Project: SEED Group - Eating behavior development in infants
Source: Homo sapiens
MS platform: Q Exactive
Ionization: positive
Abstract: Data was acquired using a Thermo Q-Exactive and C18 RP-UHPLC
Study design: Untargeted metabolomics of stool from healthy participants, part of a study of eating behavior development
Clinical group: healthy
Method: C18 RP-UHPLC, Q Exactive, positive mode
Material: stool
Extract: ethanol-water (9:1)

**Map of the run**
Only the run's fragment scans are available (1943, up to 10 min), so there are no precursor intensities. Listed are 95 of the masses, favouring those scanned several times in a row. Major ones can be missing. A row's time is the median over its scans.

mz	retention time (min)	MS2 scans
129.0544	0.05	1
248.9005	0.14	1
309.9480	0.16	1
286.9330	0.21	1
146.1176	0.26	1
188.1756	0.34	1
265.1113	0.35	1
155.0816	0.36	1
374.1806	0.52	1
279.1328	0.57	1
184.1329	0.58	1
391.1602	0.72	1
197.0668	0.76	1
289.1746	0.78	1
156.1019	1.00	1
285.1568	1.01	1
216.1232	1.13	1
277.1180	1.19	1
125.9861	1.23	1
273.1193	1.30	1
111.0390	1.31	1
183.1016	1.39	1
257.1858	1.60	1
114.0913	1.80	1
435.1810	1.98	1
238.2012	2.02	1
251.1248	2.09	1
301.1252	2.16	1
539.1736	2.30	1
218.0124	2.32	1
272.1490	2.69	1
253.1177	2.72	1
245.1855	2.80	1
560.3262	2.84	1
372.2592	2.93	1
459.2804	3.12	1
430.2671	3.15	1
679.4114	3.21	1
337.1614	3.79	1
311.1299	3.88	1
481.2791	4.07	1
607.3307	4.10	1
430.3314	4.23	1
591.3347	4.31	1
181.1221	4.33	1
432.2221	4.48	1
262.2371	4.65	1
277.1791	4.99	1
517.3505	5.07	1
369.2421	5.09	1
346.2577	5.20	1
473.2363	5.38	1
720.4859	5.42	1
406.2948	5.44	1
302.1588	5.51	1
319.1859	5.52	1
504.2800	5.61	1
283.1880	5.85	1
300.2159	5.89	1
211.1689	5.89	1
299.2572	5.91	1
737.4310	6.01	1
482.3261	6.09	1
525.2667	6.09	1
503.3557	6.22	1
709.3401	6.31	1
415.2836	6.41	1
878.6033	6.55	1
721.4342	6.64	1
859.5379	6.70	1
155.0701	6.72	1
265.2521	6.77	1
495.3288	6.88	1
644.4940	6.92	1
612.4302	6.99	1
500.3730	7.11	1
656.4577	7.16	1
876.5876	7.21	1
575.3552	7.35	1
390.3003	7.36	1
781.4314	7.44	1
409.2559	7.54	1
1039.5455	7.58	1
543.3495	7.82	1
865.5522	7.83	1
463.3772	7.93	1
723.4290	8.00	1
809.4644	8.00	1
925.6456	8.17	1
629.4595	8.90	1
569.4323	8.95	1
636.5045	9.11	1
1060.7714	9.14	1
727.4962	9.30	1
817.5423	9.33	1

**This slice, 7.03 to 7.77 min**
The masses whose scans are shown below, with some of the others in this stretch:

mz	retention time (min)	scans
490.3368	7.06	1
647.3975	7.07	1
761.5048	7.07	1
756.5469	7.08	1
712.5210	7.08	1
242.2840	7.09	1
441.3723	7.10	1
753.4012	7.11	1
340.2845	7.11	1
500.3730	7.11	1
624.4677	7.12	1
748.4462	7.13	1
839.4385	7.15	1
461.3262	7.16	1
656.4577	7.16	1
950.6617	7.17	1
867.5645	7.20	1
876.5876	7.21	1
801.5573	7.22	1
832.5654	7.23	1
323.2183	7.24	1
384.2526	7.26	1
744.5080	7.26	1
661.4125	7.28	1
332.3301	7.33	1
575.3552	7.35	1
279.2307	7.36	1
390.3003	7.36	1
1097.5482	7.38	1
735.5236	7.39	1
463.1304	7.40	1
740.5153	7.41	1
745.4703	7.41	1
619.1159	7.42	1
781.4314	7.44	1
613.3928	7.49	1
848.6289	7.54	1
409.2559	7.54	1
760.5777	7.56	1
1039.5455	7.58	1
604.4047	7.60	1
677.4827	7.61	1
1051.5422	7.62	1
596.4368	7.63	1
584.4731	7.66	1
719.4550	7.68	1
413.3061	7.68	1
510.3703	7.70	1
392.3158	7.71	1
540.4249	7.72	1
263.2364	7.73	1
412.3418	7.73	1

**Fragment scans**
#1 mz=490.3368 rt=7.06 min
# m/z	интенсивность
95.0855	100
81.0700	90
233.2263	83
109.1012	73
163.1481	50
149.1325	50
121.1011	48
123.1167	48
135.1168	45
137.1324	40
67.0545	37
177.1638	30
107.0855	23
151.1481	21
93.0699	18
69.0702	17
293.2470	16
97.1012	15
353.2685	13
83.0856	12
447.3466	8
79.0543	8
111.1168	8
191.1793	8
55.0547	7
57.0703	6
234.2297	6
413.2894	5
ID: Likely formula C25H44O8 ([M+NH4]+, ion C25H48NO8+). Likely class: Carboxylic acids and derivatives.

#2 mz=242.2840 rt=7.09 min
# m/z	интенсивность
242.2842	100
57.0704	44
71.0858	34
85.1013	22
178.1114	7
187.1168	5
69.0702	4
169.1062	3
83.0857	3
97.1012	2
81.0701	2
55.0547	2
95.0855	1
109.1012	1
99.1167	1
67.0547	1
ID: The ion is C16H36N+.

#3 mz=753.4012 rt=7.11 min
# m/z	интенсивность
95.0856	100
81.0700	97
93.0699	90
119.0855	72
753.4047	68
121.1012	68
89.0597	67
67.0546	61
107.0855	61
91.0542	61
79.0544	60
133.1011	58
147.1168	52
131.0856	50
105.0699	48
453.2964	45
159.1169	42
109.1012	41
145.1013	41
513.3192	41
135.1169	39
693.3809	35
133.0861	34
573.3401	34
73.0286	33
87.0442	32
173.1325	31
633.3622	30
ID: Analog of 3-Ara-28-Glc-Bayogenin (CC1(C)CCC2(C(=O)OC3OC(CO)C(O)C(O)C3O)CCC3(C)C(=CCC4C5(C)CC(O)C(OC6OCC(O)C(O)C6O)C(C)(CO)C5CCC43C)C2C1); mass difference -30.0470, -C2H6. Ion C39H61O14+, neutral C39H60O14. The link is tentative.

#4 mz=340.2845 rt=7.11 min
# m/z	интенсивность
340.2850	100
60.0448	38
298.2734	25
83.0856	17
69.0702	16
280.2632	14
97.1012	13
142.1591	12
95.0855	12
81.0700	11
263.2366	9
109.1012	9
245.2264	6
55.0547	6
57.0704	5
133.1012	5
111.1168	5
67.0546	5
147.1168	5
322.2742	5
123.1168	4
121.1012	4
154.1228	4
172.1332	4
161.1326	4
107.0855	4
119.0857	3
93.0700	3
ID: Likely formula C20H37NO3 ([M+H]+, ion C20H38NO3+).

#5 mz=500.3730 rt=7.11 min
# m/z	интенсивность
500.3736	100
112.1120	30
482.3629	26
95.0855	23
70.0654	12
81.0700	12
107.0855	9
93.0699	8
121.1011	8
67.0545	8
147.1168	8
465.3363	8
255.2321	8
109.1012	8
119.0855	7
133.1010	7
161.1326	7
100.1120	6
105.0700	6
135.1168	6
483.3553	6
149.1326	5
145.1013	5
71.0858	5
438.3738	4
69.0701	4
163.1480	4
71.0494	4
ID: The ion is C31H50NO4+.

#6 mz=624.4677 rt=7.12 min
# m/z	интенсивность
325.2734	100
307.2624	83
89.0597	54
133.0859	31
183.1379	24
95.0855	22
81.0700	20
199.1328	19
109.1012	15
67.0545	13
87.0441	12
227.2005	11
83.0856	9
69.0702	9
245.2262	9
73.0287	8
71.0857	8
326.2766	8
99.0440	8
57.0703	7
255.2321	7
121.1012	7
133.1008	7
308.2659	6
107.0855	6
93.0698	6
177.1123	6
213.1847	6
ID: Likely formula C32H62O10 ([M+NH4]+, ion C32H66NO10+).
Possible structures for C32H62O10 [M+NH4]+ (probability): CCCCCCC(O)CC=CCCCCCCCC(=O)OCCOCCOCCOCCOCCOCCOCCO (in silico) 10%; none of these 90%

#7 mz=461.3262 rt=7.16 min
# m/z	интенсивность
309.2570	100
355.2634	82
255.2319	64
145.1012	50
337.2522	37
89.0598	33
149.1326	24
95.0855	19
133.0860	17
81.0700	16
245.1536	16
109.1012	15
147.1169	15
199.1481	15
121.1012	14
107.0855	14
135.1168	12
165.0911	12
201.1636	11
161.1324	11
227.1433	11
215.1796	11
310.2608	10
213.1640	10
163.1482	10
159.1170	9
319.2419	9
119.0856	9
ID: Likely formula C28H44O5 ([M+H]+, ion C28H45O5+).
Possible structures (probability): CC(CCC(=O)OCCOCCO)C1CCC2C3CCC4CC(O)CCC4(C)C3CC(=O)C12C as [M+H-H2O]+ (in silico) 12%; CCOC(=O)C1CCC2(C)C(CCC3C2CC(=O)C2(C)C(C(C)CCC(=O)OC)CCC32)C1 as [M+H]+ 10%; CC(CCC(=O)OCC=CCO)C1CCC2C3CCC4CC(O)CCC4(C)C3CC(=O)C12C as [M+H]+ 9%; CCOC(=O)CCC(C)C1CCC2C3CCC4CC(OC(C)=O)CCC4(C)C3CC(=O)C12C as [M+H]+ 3%; none of these 66%

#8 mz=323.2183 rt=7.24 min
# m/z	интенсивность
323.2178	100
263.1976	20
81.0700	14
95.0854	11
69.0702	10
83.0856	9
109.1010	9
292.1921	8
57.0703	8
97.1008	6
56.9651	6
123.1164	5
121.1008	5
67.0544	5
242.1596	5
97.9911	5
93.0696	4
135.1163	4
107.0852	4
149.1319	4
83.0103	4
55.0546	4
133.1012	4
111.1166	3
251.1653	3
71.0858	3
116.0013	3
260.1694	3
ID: Likely formula C17H32O4 ([M+Na]+, ion C17H32NaO4+).

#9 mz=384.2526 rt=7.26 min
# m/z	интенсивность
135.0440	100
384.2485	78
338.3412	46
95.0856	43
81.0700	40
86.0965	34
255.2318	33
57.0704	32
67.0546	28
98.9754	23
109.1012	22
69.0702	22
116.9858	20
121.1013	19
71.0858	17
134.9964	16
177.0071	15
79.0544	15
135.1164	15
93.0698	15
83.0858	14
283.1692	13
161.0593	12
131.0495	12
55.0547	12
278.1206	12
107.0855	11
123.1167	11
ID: Low-mass fragments fit 95.0856 C7H11+, 86.0965 C5H12N+, 81.0700 C6H9+, 67.0546 C5H7+, 57.0704 C4H9+.

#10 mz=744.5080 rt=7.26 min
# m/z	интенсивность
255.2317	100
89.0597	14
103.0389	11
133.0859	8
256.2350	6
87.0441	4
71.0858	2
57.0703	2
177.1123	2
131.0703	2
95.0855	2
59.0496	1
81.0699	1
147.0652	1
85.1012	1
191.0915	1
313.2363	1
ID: Likely formula C36H70O14 ([M+NH4]+, ion C36H74NO14+).
Possible structures for C36H70O14 [M+NH4]+ (probability): CCCCCCCCCCCCCC(=O)OCCOCCOCCOCCOCCOCCOCCOCCOCCOCCOCC(=O)O (in silico) 16%; none of these 84%

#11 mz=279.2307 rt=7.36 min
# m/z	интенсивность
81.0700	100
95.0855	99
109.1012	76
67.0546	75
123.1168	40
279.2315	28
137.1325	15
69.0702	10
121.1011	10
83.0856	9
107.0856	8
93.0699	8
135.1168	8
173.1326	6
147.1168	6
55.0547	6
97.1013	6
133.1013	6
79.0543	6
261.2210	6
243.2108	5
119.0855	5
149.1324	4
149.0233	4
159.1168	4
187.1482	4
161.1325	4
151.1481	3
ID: The ion is C18H31O2+.

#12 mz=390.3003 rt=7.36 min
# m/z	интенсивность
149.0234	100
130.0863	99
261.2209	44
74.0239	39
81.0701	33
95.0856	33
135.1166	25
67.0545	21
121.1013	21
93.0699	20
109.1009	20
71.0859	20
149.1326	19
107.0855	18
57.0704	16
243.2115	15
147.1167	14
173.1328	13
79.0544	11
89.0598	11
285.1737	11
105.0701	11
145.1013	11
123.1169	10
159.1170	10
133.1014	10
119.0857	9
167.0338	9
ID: Likely formula C24H39NO3 ([M+H]+, ion C24H40NO3+).

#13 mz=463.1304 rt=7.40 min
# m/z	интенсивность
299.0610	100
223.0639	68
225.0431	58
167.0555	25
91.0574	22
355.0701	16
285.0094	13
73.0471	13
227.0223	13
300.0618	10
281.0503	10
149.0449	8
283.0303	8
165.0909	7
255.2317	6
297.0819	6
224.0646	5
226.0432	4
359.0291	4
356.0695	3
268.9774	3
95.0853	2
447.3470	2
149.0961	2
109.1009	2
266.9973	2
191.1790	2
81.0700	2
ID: Reads as siloxane background ion.

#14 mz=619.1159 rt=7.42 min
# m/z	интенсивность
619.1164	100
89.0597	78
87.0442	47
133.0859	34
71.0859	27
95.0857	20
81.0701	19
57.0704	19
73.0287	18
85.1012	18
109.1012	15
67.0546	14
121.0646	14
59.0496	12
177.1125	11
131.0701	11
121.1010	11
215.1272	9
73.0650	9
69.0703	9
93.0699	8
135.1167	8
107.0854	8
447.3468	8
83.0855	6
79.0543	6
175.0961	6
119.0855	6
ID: Ion C17H31O24+; neutral C17H30O24, RDBE 3; structure open.

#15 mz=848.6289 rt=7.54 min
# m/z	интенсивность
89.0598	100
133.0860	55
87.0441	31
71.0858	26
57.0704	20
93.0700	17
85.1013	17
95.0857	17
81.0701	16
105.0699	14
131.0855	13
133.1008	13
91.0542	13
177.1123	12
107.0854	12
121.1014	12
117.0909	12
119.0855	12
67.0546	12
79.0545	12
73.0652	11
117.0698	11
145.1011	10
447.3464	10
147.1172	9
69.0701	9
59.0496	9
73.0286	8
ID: Likely formula C42H86O15 ([M+NH4]+, ion C42H90NO15+). This scan alone may not settle the call.
Possible structures for C42H86O15 [M+NH4]+ (probability): CCCCCCCCCCCCCCOCCOCCOCCOCCOCCOCCOCCOCCOCCOCCOCCOCCOCCOCCO 34%; none of these 66%

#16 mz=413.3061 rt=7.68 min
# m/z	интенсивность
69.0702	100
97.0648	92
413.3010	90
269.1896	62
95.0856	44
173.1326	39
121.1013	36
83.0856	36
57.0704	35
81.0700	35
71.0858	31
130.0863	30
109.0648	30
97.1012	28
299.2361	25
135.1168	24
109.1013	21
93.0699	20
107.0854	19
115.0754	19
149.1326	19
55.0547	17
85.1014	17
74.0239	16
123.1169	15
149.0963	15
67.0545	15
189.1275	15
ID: Low-mass fragments fit 173.1326 C13H17+, 97.0648 C6H9O+, 95.0856 C7H11+, 83.0856 C6H11+, 69.0702 C5H9+.

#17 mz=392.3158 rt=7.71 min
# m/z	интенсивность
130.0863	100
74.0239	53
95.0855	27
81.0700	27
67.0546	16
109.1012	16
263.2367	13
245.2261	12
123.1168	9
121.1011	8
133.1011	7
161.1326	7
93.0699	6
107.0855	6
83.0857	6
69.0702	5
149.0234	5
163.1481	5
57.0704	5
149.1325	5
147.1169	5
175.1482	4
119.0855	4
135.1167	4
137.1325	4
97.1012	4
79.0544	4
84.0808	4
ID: Tentatively CCCCCC=CCC=CCCCCCCCC(=O)NC1C(=O)OC(C)C1C or a related isomer (C24H41NO3, [M+H]+).

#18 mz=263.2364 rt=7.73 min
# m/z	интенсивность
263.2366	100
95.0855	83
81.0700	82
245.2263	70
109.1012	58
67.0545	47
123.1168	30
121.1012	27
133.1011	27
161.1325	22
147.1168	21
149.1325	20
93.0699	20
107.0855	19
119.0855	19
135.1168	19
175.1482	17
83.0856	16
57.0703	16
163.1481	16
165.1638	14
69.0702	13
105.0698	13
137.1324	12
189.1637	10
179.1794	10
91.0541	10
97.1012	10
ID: Mass differences fit H2O to 245.2263. The ion is C18H31O+. Likely class: Fatty Acyls.

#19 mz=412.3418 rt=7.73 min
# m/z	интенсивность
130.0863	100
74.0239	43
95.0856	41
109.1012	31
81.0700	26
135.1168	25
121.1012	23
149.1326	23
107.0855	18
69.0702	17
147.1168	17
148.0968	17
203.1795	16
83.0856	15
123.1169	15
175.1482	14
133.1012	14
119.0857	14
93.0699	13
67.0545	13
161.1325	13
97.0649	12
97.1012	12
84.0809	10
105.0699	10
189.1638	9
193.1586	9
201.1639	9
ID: Best ion formula, uncertain: C24H46NO4+.

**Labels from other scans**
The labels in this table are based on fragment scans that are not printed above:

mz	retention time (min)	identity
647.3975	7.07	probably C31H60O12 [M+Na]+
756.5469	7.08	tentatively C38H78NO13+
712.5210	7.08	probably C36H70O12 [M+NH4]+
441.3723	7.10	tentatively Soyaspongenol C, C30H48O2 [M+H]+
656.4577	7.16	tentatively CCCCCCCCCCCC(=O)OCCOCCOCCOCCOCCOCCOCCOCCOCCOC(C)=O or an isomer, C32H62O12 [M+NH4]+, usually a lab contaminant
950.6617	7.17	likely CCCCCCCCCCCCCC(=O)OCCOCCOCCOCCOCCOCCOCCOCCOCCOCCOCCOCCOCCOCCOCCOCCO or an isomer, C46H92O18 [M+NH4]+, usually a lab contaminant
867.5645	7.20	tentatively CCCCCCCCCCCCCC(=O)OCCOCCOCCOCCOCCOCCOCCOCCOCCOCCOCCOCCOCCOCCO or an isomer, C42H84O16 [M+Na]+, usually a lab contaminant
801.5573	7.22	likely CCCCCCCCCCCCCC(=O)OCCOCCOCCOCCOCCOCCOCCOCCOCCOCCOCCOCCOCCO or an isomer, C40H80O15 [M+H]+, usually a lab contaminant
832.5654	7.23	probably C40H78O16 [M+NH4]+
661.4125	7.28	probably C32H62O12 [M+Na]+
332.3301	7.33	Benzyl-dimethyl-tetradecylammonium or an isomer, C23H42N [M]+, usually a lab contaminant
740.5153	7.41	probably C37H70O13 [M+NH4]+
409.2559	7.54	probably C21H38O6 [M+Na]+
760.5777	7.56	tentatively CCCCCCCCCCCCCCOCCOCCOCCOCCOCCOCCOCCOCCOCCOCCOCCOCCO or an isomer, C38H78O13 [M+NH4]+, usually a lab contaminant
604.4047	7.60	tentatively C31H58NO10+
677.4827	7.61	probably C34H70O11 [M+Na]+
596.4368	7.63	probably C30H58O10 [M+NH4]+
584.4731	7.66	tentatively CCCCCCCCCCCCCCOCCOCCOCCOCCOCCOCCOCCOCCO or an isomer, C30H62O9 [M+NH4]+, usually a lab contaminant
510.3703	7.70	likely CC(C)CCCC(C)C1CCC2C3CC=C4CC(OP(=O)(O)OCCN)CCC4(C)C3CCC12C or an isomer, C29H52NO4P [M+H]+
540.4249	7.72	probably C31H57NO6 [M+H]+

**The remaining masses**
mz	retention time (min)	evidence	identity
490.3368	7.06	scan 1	probably C25H44O8 [M+NH4]+
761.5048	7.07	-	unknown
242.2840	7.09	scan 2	C16H36N+
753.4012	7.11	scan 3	C39H61O14+
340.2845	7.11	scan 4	probably C20H37NO3 [M+H]+
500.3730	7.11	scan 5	C31H50NO4+
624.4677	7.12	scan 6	probably C32H62O10 [M+NH4]+
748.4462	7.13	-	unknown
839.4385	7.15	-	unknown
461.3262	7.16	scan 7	probably C28H44O5 [M+H]+
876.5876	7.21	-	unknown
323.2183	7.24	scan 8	probably C17H32O4 [M+Na]+
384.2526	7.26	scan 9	unknown
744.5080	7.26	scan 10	probably C36H70O14 [M+NH4]+
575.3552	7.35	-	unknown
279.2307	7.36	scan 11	C18H31O2+
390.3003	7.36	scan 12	probably C24H39NO3 [M+H]+
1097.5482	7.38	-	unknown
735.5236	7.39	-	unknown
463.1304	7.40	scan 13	probably a siloxane background ion
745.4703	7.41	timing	probably [M+Na]+ of the molecule that gives 740.5153 (C37H70O13)
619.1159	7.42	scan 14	C17H31O24+
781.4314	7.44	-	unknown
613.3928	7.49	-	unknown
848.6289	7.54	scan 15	probably C42H86O15 [M+NH4]+
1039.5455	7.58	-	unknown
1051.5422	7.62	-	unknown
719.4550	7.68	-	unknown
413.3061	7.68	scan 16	unknown
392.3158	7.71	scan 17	tentatively CCCCCC=CCC=CCCCCCCCC(=O)NC1C(=O)OC(C)C1C or an isomer, C24H41NO3 [M+H]+
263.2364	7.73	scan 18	C18H31O+
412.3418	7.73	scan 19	tentatively C24H46NO4+

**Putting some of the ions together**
- At 7.41 min, 2 masses probably come from one molecule, C37H70O13: 740.5153 [M+NH4]+ and 745.4703 [M+Na]+.